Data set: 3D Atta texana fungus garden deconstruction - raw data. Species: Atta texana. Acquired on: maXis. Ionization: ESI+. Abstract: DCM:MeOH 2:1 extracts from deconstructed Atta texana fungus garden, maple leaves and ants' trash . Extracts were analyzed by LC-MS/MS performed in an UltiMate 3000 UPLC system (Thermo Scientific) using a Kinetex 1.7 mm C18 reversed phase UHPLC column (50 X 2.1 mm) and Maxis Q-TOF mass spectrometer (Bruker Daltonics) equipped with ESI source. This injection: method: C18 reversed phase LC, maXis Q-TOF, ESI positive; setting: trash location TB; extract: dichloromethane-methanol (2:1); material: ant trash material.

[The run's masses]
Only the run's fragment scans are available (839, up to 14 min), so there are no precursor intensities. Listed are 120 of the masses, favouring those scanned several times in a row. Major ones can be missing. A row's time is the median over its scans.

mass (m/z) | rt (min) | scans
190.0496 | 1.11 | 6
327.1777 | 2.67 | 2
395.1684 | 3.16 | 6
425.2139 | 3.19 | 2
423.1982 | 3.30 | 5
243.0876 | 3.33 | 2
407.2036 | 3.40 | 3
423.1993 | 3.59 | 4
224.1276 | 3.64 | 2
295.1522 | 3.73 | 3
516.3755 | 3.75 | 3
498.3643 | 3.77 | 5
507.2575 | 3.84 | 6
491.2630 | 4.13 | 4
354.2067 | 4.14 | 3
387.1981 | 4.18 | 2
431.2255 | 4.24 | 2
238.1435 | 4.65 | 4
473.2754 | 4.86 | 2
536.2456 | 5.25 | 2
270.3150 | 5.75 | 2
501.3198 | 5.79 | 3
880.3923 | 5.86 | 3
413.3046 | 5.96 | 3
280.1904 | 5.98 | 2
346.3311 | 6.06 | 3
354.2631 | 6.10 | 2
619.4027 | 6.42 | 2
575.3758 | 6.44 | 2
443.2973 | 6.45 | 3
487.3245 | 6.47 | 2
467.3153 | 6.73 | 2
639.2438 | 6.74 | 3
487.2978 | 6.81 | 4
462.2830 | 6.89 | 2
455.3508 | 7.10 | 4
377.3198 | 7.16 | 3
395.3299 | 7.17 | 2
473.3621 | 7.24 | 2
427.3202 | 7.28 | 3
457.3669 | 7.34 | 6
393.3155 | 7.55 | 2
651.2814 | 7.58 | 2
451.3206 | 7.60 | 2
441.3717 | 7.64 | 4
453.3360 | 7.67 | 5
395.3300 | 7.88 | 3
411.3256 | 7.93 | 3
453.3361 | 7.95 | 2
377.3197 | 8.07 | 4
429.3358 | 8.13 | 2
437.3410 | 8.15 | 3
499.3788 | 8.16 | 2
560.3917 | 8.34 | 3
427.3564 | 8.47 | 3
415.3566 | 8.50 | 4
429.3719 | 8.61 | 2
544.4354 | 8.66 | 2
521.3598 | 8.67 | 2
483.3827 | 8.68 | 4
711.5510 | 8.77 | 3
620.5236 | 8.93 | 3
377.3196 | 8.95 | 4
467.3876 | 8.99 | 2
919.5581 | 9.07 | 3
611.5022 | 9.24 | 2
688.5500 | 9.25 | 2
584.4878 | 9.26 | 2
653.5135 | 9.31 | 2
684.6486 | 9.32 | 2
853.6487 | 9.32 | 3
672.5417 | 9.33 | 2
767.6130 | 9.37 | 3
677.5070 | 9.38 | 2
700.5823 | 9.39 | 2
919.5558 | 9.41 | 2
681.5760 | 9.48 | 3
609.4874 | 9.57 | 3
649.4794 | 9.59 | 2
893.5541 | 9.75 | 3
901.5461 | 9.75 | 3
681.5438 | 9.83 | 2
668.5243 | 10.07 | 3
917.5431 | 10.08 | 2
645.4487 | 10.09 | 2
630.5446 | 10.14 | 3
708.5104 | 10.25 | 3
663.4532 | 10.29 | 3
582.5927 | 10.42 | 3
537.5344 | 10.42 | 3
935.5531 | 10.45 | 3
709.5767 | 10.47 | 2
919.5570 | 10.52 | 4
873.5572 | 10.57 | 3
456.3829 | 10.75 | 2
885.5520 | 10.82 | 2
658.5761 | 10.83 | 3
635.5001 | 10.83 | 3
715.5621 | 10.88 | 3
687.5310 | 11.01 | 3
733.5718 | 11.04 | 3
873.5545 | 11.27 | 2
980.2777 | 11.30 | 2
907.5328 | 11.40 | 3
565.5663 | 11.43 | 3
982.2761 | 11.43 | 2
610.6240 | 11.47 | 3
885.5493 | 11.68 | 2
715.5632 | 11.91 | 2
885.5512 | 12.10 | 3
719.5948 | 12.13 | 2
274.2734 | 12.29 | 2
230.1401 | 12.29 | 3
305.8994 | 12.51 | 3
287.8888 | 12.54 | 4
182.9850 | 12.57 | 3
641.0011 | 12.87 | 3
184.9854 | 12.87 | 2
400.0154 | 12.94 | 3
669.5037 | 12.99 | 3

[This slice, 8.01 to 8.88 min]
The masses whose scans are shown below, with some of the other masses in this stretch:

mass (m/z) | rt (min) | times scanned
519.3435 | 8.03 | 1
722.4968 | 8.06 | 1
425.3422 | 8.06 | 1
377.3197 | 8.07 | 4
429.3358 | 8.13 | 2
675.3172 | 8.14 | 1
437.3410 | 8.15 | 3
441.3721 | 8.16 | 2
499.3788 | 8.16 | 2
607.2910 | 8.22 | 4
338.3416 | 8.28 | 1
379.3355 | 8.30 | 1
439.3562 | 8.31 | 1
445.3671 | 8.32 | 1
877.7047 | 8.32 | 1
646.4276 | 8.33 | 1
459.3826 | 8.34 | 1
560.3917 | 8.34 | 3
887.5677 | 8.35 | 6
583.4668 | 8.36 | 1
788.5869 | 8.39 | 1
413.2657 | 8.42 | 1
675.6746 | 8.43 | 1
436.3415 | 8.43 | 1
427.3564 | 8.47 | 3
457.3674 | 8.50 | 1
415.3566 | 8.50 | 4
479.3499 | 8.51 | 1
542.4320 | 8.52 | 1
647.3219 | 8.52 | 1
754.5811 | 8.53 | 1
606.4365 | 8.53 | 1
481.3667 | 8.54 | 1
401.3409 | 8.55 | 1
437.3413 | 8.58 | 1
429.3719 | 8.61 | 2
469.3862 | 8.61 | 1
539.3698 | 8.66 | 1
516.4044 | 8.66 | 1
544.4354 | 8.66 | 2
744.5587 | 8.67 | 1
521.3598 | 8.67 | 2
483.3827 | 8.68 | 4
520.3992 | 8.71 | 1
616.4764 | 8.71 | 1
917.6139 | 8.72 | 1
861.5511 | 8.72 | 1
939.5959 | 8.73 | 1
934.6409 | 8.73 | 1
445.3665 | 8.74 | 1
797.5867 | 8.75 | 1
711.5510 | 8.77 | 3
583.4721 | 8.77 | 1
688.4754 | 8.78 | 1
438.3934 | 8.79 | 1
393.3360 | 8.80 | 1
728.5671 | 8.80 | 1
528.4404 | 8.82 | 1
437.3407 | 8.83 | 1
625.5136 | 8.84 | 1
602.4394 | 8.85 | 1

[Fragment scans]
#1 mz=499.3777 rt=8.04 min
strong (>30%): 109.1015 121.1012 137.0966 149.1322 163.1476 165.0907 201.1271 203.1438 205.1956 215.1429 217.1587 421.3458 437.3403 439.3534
Ion formula C32H51O4+; adduct and structure open. Estimated probability 1.00.
Peak assignments:
- m/z 437.3403 C30H45O2+ loss of C2H6O2
- m/z 421.3458 C30H45O+ loss of C2H6O3
- m/z 217.1587 C15H21O+
- m/z 215.1429 C15H19O+
- m/z 205.1956 C15H25+
- m/z 203.1438 C14H19O+
- m/z 201.1271 C14H17O+
- m/z 165.0907 C10H13O2+
- m/z 163.1476 C12H19+
- m/z 149.1322 C11H17+
- m/z 137.0966 C9H13O+
- m/z 121.1012 C9H13+
- m/z 109.1015 C8H13+

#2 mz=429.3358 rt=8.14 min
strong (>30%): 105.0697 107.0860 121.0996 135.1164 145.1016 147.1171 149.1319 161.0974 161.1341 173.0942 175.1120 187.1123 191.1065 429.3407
Ion C28H45O3+, likely [M+H]+ of C28H44O3; structure open. Estimated probability 0.74. Class: Steroids and steroid derivatives.
Peak assignments:
- m/z 429.3407 C28H45O3+ (precursor)
- m/z 191.1065 C12H15O2+
- m/z 187.1123 C13H15O+
- m/z 175.1120 C12H15O+
- m/z 149.1319 C11H17+
- m/z 147.1171 C11H15+
- m/z 145.1016 C11H13+
- m/z 135.1164 C10H15+
- m/z 107.0860 C8H11+
- m/z 105.0697 C8H9+
Chance of each structure for C28H44O3 [M+H]+:
- Ergosterol peroxide, CC(C)C(C)C=CC(C)C1CCC2C1(C)CCC1C23C=CC2(CC(O)CCC12C)OO3 (0.29)
- CC(C)CC=CC(C)C1CCC2C1(C)CCC1C23C=CC2(CC(C)(O)CCC12C)OO3 (0.09)
- CC(C)C(C)C=CC(C)C1CCC2(C)C1CCC1C3(C)CCC(O)CC34C=CC12OO4 (0.04)
- something else (0.58)

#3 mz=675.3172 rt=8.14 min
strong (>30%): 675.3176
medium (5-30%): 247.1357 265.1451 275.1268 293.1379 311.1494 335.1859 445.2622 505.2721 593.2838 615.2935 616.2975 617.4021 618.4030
Best ion formula, uncertain: C40H43N4O6+. This scan alone may not settle the call. Estimated probability 0.70.
Peak assignments:
- m/z 675.3176 C40H43N4O6+ (precursor)
- m/z 615.2935 C38H39N4O4+ loss of C2H4O2
- m/z 505.2721 C35H37O3+
- m/z 445.2622 C32H33N2+
- m/z 275.1268 C16H19O4+
- m/z 265.1451 C16H17N4+
- m/z 247.1357 C18H17N+•

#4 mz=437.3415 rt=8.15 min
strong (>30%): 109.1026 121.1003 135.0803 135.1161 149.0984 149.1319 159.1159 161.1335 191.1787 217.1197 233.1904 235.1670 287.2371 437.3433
Ion formula C30H45O2+; adduct and structure open.

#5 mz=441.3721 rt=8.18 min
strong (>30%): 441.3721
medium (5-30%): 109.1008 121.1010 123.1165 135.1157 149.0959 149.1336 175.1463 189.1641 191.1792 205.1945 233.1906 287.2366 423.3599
Ion C30H49O2+, likely [M+H]+ of C30H48O2; structure open. Estimated probability 0.98. Class: Prenol lipids.
Peak assignments:
- m/z 441.3721 C30H49O2+ (precursor)
- m/z 423.3599 C30H47O+ loss of H2O
- m/z 287.2366 C20H31O+
- m/z 233.1906 C16H25O+
- m/z 205.1945 C15H25+
- m/z 191.1792 C14H23+
- m/z 189.1641 C14H21+
- m/z 149.0959 C10H13O+
- m/z 123.1165 C9H15+
- m/z 121.1010 C9H13+
- m/z 109.1008 C8H13+

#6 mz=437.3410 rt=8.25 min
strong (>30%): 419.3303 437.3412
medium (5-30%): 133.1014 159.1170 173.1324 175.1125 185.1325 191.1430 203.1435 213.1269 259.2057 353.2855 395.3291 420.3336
Ion C30H45O2+, likely [M+H]+ of C30H44O2; structure open. Estimated probability 0.80. Class: Prenol lipids.
Peak assignments:
- m/z 437.3412 C30H45O2+ (precursor)
- m/z 419.3303 C30H43O+ loss of H2O
- m/z 395.3291 C28H43O+ loss of C2H2O
- m/z 259.2057 C18H27O+
- m/z 213.1269 C15H17O+
- m/z 203.1435 C14H19O+
- m/z 191.1430 C13H19O+
- m/z 185.1325 C14H17+
- m/z 175.1125 C12H15O+
- m/z 173.1324 C13H17+
- m/z 159.1170 C12H15+
- m/z 133.1014 C10H13+

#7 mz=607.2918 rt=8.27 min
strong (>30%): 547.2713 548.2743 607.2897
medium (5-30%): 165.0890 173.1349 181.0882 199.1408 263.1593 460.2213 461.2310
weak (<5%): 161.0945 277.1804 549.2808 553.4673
Best ion formula, uncertain: C36H39N4O5+. This scan alone may not settle the call. Estimated probability 0.80.
Peak assignments:
- m/z 607.2897 C36H39N4O5+ (precursor)
- m/z 547.2713 C34H35N4O3+ loss of C2H4O2
- m/z 460.2213 C27H30N3O4+
- m/z 277.1804 C17H25O3+
- m/z 263.1593 C11H23N2O5+

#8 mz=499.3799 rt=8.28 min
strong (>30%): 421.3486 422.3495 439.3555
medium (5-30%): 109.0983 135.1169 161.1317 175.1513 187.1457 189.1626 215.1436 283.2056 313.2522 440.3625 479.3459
Ion formula C32H51O4+; adduct and structure open.

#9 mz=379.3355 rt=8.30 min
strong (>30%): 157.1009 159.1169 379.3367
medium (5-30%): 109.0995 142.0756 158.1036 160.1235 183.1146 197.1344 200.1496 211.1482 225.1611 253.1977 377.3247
Best ion formula, uncertain: C28H43+. This scan alone may not settle the call. Estimated probability 0.87.
Peak assignments:
- m/z 379.3367 C28H43+ (precursor)
- m/z 211.1482 C16H19+
- m/z 159.1169 C12H15+
- m/z 157.1009 C12H13+

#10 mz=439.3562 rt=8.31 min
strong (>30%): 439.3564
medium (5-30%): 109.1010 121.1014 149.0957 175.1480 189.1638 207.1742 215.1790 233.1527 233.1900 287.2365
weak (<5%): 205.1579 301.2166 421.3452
Ion formula C30H47O2+; adduct and structure open. Estimated probability 1.00. Class: Prenol lipids.
Peak assignments:
- m/z 439.3564 C30H47O2+ (precursor)
- m/z 421.3452 C30H45O+ loss of H2O
- m/z 301.2166 C20H29O2+
- m/z 287.2365 C20H31O+
- m/z 233.1900 C16H25O+
- m/z 233.1527 C15H21O2+
- m/z 215.1790 C16H23+
- m/z 207.1742 C14H23O+
- m/z 205.1579 C14H21O+
- m/z 189.1638 C14H21+
- m/z 175.1480 C13H19+
- m/z 149.0957 C10H13O+
- m/z 121.1014 C9H13+
- m/z 109.1010 C8H13+

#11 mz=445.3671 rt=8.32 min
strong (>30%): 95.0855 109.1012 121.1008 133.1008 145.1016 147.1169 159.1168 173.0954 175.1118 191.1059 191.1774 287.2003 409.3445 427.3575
Ion formula C29H49O3+; adduct and structure open. Estimated probability 0.99. Class: Steroids and steroid derivatives.
Peak assignments:
- m/z 427.3575 C29H47O2+ loss of H2O
- m/z 409.3445 C29H45O+ loss of 2 H2O
- m/z 287.2003 C19H27O2+
- m/z 191.1059 C12H15O2+
- m/z 175.1118 C12H15O+
- m/z 173.0954 C12H13O+
- m/z 159.1168 C12H15+
- m/z 147.1169 C11H15+
- m/z 145.1016 C11H13+
- m/z 133.1008 C10H13+
- m/z 121.1008 C9H13+
- m/z 109.1012 C8H13+
- m/z 95.0855 C7H11+

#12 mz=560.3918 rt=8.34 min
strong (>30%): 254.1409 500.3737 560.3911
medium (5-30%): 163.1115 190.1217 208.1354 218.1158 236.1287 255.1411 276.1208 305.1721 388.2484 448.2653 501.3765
Ion C31H55NNaO6+, likely [M+Na]+ of C31H55NO6; structure open. Estimated probability 0.82.
Peak assignments:
- m/z 560.3911 C31H55NNaO6+ (precursor)
- m/z 500.3737 C31H50NO4+
- m/z 448.2653 C23H39NNaO6+
- m/z 305.1721 C16H26NaO4+
- m/z 276.1208 C13H19NNaO4+
- m/z 236.1287 C13H18NO3+
- m/z 218.1158 C11H17NNaO2+
- m/z 190.1217 C12H16NO+
- m/z 163.1115 C11H15O+

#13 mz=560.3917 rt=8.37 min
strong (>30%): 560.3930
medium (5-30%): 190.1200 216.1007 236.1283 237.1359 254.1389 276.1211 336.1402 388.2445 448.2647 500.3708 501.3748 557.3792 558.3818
Ion C31H55NNaO6+, likely [M+Na]+ of C31H55NO6; structure open. Estimated probability 0.79.
Peak assignments:
- m/z 560.3930 C31H55NNaO6+ (precursor)
- m/z 500.3708 C29H51NNaO4+ loss of C2H4O2
- m/z 448.2647 C23H39NNaO6+
- m/z 388.2445 C21H35NNaO4+
- m/z 336.1402 C15H23NNaO6+
- m/z 276.1211 C13H19NNaO4+
- m/z 254.1389 C13H20NO4+
- m/z 237.1359 C13H19NO3+•
- m/z 236.1283 C13H18NO3+
- m/z 216.1007 C13H14NO2+
- m/z 190.1200 C10H17NNaO+

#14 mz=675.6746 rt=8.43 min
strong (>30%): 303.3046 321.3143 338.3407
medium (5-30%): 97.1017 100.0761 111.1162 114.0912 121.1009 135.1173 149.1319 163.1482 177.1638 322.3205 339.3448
Ion formula C44H87N2O2+; adduct and structure open. Estimated probability 0.99. Class: Fatty Acyls.
Peak assignments:
- m/z 338.3407 C22H44NO+
- m/z 321.3143 C22H41O+
- m/z 303.3046 C22H39+
- m/z 177.1638 C13H21+
- m/z 163.1482 C12H19+
- m/z 149.1319 C11H17+
- m/z 135.1173 C10H15+
- m/z 121.1009 C9H13+
- m/z 114.0912 C6H12NO+
- m/z 111.1162 C8H15+
- m/z 100.0761 C5H10NO+
- m/z 97.1017 C7H13+

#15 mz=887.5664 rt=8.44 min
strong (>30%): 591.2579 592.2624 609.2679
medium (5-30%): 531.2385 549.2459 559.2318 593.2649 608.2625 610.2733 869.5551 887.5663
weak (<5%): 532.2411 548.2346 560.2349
Best ion formula, uncertain: C55H75N4O6+. This ion alone may not settle the call. Estimated probability 0.58.
Peak assignments:
- m/z 887.5663 C55H75N4O6+ (precursor)
- m/z 869.5551 C55H73N4O5+ loss of H2O
- m/z 609.2679 C35H37N4O6+
- m/z 608.2625 C35H36N4O6+•
- m/z 591.2579 C35H35N4O5+
- m/z 559.2318 C34H31N4O4+
- m/z 531.2385 C33H31N4O3+

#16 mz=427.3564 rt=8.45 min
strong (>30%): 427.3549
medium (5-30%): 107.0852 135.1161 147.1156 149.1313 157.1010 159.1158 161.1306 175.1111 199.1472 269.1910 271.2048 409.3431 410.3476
Ion formula C29H47O2+; adduct and structure open. This scan alone may not settle the call.

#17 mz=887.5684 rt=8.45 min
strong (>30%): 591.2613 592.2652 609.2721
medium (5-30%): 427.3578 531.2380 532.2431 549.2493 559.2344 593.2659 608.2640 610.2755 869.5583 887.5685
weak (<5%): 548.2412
Best ion formula, uncertain: C55H75N4O6+. This ion alone may not settle the call. Estimated probability 0.55.
Peak assignments:
- m/z 869.5583 C55H73N4O5+ loss of H2O
- m/z 609.2721 C35H37N4O6+
- m/z 608.2640 C35H36N4O6+•
- m/z 591.2613 C35H35N4O5+
- m/z 559.2344 C34H31N4O4+
- m/z 549.2493 C33H33N4O4+
- m/z 548.2412 C35H34NO5+
- m/z 531.2380 C33H31N4O3+
- m/z 427.3578 C29H47O2+

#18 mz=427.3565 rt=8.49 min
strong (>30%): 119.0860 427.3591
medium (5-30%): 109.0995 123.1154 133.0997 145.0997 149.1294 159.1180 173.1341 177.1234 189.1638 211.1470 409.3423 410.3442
Ion formula C29H47O2+; adduct and structure open.

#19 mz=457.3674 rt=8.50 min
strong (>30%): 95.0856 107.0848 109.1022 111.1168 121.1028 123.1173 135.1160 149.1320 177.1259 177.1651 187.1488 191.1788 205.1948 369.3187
Ion formula C30H49O3+; adduct and structure open. Estimated probability 1.00. Class: Prenol lipids.
Peak assignments:
- m/z 205.1948 C15H25+
- m/z 191.1788 C14H23+
- m/z 187.1488 C14H19+
- m/z 149.1320 C11H17+
- m/z 135.1160 C10H15+
- m/z 123.1173 C9H15+
- m/z 111.1168 C8H15+
- m/z 107.0848 C8H11+
- m/z 95.0856 C7H11+

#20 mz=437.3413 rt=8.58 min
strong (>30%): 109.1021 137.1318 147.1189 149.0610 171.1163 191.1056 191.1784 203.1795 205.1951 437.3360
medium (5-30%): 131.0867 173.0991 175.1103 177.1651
Ion formula C30H45O2+; adduct and structure open.

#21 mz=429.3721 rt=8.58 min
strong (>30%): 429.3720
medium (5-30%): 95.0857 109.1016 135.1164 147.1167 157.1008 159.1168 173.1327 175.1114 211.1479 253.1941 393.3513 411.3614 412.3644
[M+H]+ of C29H48O2; a weak lead is CCC(CCC(C)C1CCC2C3C(=O)C=C4CC(O)CCC4(C)C3CCC12C)C(C)C or something close to it. Estimated probability 0.51. Class: Steroids and steroid derivatives.
Peak assignments:
- m/z 429.3720 C29H49O2+ (precursor)
- m/z 411.3614 C29H47O+ loss of H2O
- m/z 393.3513 C29H45+ loss of 2 H2O
- m/z 211.1479 C16H19+
- m/z 175.1114 C12H15O+
- m/z 173.1327 C13H17+
- m/z 159.1168 C12H15+
- m/z 157.1008 C12H13+
- m/z 147.1167 C11H15+
- m/z 135.1164 C10H15+
- m/z 109.1016 C8H13+
- m/z 95.0857 C7H11+
Chance of each structure for C29H48O2 [M+H]+:
- CCC(CCC(C)C1CCC2C3C(=O)C=C4CC(O)CCC4(C)C3CCC12C)C(C)C (0.24)
- 6alpha-hydroxystigmast-4-en-3-one, CCC(CCC(C)C1CCC2C3CC(O)C4=CC(=O)CCC4(C)C3CCC12C)C(C)C (0.10)
- CCC(CCC(C)C1CCC2C3C(C=O)=C4CC(O)CCC4(C)C3CCC12C)C(C)C (0.05)
- something else (0.61)

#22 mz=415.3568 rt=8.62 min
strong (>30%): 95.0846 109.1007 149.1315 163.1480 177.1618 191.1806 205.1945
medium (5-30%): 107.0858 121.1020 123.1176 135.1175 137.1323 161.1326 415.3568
Ion C28H47O2+, likely [M+H]+ of C28H46O2; structure open. Estimated probability 0.80.
Peak assignments:
- m/z 415.3568 C28H47O2+ (precursor)
- m/z 205.1945 C15H25+
- m/z 163.1480 C12H19+
- m/z 161.1326 C12H17+
- m/z 149.1315 C11H17+
- m/z 137.1323 C10H17+
- m/z 135.1175 C10H15+
- m/z 123.1176 C9H15+
- m/z 121.1020 C9H13+
- m/z 109.1007 C8H13+
- m/z 107.0858 C8H11+
- m/z 95.0846 C7H11+

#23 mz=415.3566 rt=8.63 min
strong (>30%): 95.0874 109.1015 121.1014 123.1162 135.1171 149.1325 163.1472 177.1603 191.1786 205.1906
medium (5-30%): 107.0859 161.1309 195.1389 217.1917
Ion C28H47O2+, likely [M+H]+ of C28H46O2; structure open. Estimated probability 0.79.
Peak assignments:
- m/z 191.1786 C14H23+
- m/z 163.1472 C12H19+
- m/z 149.1325 C11H17+
- m/z 135.1171 C10H15+
- m/z 123.1162 C9H15+
- m/z 121.1014 C9H13+
- m/z 109.1015 C8H13+
- m/z 107.0859 C8H11+

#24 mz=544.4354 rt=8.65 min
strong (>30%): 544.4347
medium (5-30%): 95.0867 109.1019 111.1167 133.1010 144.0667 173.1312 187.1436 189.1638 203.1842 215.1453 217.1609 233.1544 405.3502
Best ion formula, uncertain: C34H58NO4+.

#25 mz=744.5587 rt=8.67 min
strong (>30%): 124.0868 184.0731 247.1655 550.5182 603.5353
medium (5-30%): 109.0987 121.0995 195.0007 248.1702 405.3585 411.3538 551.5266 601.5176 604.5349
Low-mass fragments fit 124.0868 C6H10N3+.

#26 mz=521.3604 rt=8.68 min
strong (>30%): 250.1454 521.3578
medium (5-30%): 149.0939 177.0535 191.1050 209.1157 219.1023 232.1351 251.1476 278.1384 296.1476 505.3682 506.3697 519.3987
Ion formula C32H50NaO4+; adduct and structure open. This scan alone may not settle the call.

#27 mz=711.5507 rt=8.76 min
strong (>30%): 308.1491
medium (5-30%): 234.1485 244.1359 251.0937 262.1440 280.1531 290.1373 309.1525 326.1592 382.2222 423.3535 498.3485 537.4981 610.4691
Not annotated.

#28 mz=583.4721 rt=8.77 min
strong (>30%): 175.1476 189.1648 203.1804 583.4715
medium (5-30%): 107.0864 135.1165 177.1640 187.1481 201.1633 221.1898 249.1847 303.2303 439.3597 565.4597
Ion formula C38H63O4+; adduct and structure open. Estimated probability 0.98.
Peak assignments:
- m/z 583.4715 C38H63O4+ (precursor)
- m/z 565.4597 C38H61O3+ loss of H2O
- m/z 303.2303 C20H31O2+
- m/z 249.1847 C16H25O2+
- m/z 221.1898 C15H25O+
- m/z 201.1633 C15H21+
- m/z 187.1481 C14H19+
- m/z 177.1640 C13H21+
- m/z 175.1476 C13H19+
- m/z 135.1165 C10H15+
- m/z 107.0864 C8H11+

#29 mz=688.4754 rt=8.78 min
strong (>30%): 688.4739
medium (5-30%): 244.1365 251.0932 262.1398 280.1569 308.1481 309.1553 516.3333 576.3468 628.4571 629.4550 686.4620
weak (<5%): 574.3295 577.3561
Neutral losses: C2H4O2 to 628.4571.

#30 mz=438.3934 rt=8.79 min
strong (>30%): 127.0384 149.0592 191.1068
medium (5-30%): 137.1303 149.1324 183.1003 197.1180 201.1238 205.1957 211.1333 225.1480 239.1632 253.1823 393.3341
Best ion formula, uncertain: C27H52NO3+. This scan alone may not settle the call. Estimated probability 0.81.
Peak assignments:
- m/z 393.3341 C25H45O3+ loss of C2H7N
- m/z 239.1632 C14H23O3+
- m/z 225.1480 C13H21O3+
- m/z 211.1333 C12H19O3+
- m/z 205.1957 C15H25+
- m/z 197.1180 C11H17O3+
- m/z 191.1068 C12H15O2+
- m/z 149.1324 C11H17+
- m/z 149.0592 C9H9O2+
- m/z 127.0384 C6H7O3+

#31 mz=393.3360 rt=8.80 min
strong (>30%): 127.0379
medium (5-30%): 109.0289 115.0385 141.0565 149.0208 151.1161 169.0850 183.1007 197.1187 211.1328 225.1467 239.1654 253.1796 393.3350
Best ion formula, uncertain: C25H45O3+. This scan alone may not settle the call. Estimated probability 0.82.
Peak assignments:
- m/z 393.3350 C25H45O3+ (precursor)
- m/z 253.1796 C15H25O3+
- m/z 211.1328 C12H19O3+
- m/z 183.1007 C10H15O3+
- m/z 169.0850 C9H13O3+
- m/z 127.0379 C6H7O3+
- m/z 115.0385 C5H7O3+
- m/z 109.0289 C6H5O2+

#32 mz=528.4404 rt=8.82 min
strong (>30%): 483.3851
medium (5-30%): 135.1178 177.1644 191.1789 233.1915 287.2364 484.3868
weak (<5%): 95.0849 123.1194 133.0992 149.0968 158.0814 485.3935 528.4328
Best ion formula, uncertain: C34H58NO3+. Estimated probability 0.83.
Peak assignments:
- m/z 483.3851 C32H51O3+ loss of C2H7N
- m/z 287.2364 C20H31O+
- m/z 191.1789 C14H23+
- m/z 177.1644 C13H21+
- m/z 149.0968 C10H13O+

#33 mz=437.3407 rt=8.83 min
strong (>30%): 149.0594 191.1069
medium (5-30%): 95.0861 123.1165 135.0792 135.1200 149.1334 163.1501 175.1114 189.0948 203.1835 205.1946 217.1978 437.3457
Best ion formula, uncertain: C30H45O2+. Estimated probability 0.90.
Peak assignments:
- m/z 437.3457 C30H45O2+ (precursor)
- m/z 205.1946 C15H25+
- m/z 191.1069 C12H15O2+
- m/z 175.1114 C12H15O+
- m/z 149.0594 C9H9O2+
- m/z 123.1165 C9H15+
- m/z 95.0861 C7H11+

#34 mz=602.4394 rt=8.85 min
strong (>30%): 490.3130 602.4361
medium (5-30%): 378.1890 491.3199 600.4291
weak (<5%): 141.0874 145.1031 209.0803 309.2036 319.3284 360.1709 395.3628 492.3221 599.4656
Best ion formula, uncertain: C34H61NNaO6+. Estimated probability 0.60.
Peak assignments:
- m/z 491.3199 C26H46NNaO6+•
- m/z 490.3130 C26H45NNaO6+
- m/z 378.1890 C18H29NNaO6+
- m/z 309.2036 C16H30NaO4+
- m/z 209.0803 C11H13O4+

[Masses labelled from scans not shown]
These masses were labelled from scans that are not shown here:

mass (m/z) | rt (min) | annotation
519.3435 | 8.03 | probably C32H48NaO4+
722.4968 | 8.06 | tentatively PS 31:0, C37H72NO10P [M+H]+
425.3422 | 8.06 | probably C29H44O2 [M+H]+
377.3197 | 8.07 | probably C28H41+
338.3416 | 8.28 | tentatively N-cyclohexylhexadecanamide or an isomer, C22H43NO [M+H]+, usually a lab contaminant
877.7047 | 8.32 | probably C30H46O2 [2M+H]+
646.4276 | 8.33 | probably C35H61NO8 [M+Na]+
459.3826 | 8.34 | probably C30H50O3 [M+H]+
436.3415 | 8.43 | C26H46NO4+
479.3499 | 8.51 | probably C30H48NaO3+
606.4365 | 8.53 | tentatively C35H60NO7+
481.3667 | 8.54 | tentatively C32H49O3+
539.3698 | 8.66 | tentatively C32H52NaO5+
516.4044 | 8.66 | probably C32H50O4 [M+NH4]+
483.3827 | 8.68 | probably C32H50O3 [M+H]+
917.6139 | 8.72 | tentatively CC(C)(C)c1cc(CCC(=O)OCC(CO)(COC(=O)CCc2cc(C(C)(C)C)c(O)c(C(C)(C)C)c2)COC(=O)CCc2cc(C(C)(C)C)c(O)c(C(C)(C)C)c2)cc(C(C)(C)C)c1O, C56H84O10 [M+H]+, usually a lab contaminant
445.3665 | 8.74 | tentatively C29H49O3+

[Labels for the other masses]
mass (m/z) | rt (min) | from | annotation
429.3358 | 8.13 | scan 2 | probably C28H44O3 [M+H]+
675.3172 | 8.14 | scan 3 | tentatively C40H43N4O6+
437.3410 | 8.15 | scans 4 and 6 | probably C30H44O2 [M+H]+
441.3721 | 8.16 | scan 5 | probably C30H48O2 [M+H]+
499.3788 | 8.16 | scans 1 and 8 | C32H51O4+
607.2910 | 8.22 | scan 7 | tentatively C36H39N4O5+
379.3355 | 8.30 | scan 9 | tentatively C28H43+
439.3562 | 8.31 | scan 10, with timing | probably [M+H]+ of the molecule that gives 877.7047 (C30H46O2)
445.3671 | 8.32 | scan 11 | C29H49O3+
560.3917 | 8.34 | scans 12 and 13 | probably C31H55NO6 [M+Na]+
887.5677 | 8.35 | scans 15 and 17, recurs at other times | tentatively C55H75N4O6+ (perhaps background, or a peak's tail)
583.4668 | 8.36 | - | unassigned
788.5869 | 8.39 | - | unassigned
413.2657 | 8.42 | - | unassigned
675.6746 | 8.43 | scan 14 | C44H87N2O2+
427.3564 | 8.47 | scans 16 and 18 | probably C29H47O2+
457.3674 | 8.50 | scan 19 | C30H49O3+
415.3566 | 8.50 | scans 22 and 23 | probably C28H46O2 [M+H]+
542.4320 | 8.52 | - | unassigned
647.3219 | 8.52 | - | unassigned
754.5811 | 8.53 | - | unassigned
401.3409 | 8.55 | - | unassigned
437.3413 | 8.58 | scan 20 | probably C30H45O2+
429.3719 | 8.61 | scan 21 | tentatively CCC(CCC(C)C1CCC2C3C(=O)C=C4CC(O)CCC4(C)C3CCC12C)C(C)C or an isomer, C29H48O2 [M+H]+
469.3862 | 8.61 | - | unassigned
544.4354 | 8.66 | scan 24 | tentatively C34H58NO4+
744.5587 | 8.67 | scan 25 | unassigned
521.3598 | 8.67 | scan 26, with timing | probably [M+Na]+ of the molecule that gives 516.4044 (C32H50O4)
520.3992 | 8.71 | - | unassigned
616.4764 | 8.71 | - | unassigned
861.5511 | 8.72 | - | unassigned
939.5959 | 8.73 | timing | probably [M+Na]+ of the molecule that gives 917.6139 (C56H84O10), usually a lab contaminant
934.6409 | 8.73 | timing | probably [M+NH4]+ of the molecule that gives 917.6139 (C56H84O10), usually a lab contaminant
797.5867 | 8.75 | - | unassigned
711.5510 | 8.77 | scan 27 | unassigned
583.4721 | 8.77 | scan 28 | C38H63O4+
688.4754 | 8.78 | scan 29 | unassigned
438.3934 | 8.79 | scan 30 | tentatively C27H52NO3+
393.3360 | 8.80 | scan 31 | tentatively C25H45O3+
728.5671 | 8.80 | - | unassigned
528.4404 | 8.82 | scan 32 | tentatively C34H58NO3+
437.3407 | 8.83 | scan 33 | tentatively C30H45O2+
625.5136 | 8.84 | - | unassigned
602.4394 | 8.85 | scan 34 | tentatively C34H61NNaO6+

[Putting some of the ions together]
- At 8.32 min, 2 masses probably come from one molecule, C30H46O2: 877.7047 [2M+H]+ and 439.3562 [M+H]+.
- At 8.66 min, 2 masses probably come from one molecule, C32H50O4: 516.4044 [M+NH4]+ and 521.3598 [M+Na]+.
- At 8.72 min, 3 masses probably come from one molecule, tentatively CC(C)(C)c1cc(CCC(=O)OCC(CO)(COC(=O)CCc2cc(C(C)(C)C)c(O)c(C(C)(C)C)c2)COC(=O)CCc2cc(C(C)(C)C)c(O)c(C(C)(C)C)c2)cc(C(C)(C)C)c1O (C56H84O10), usually a lab contaminant: 917.6139 [M+H]+, 939.5959 [M+Na]+ and 934.6409 [M+NH4]+.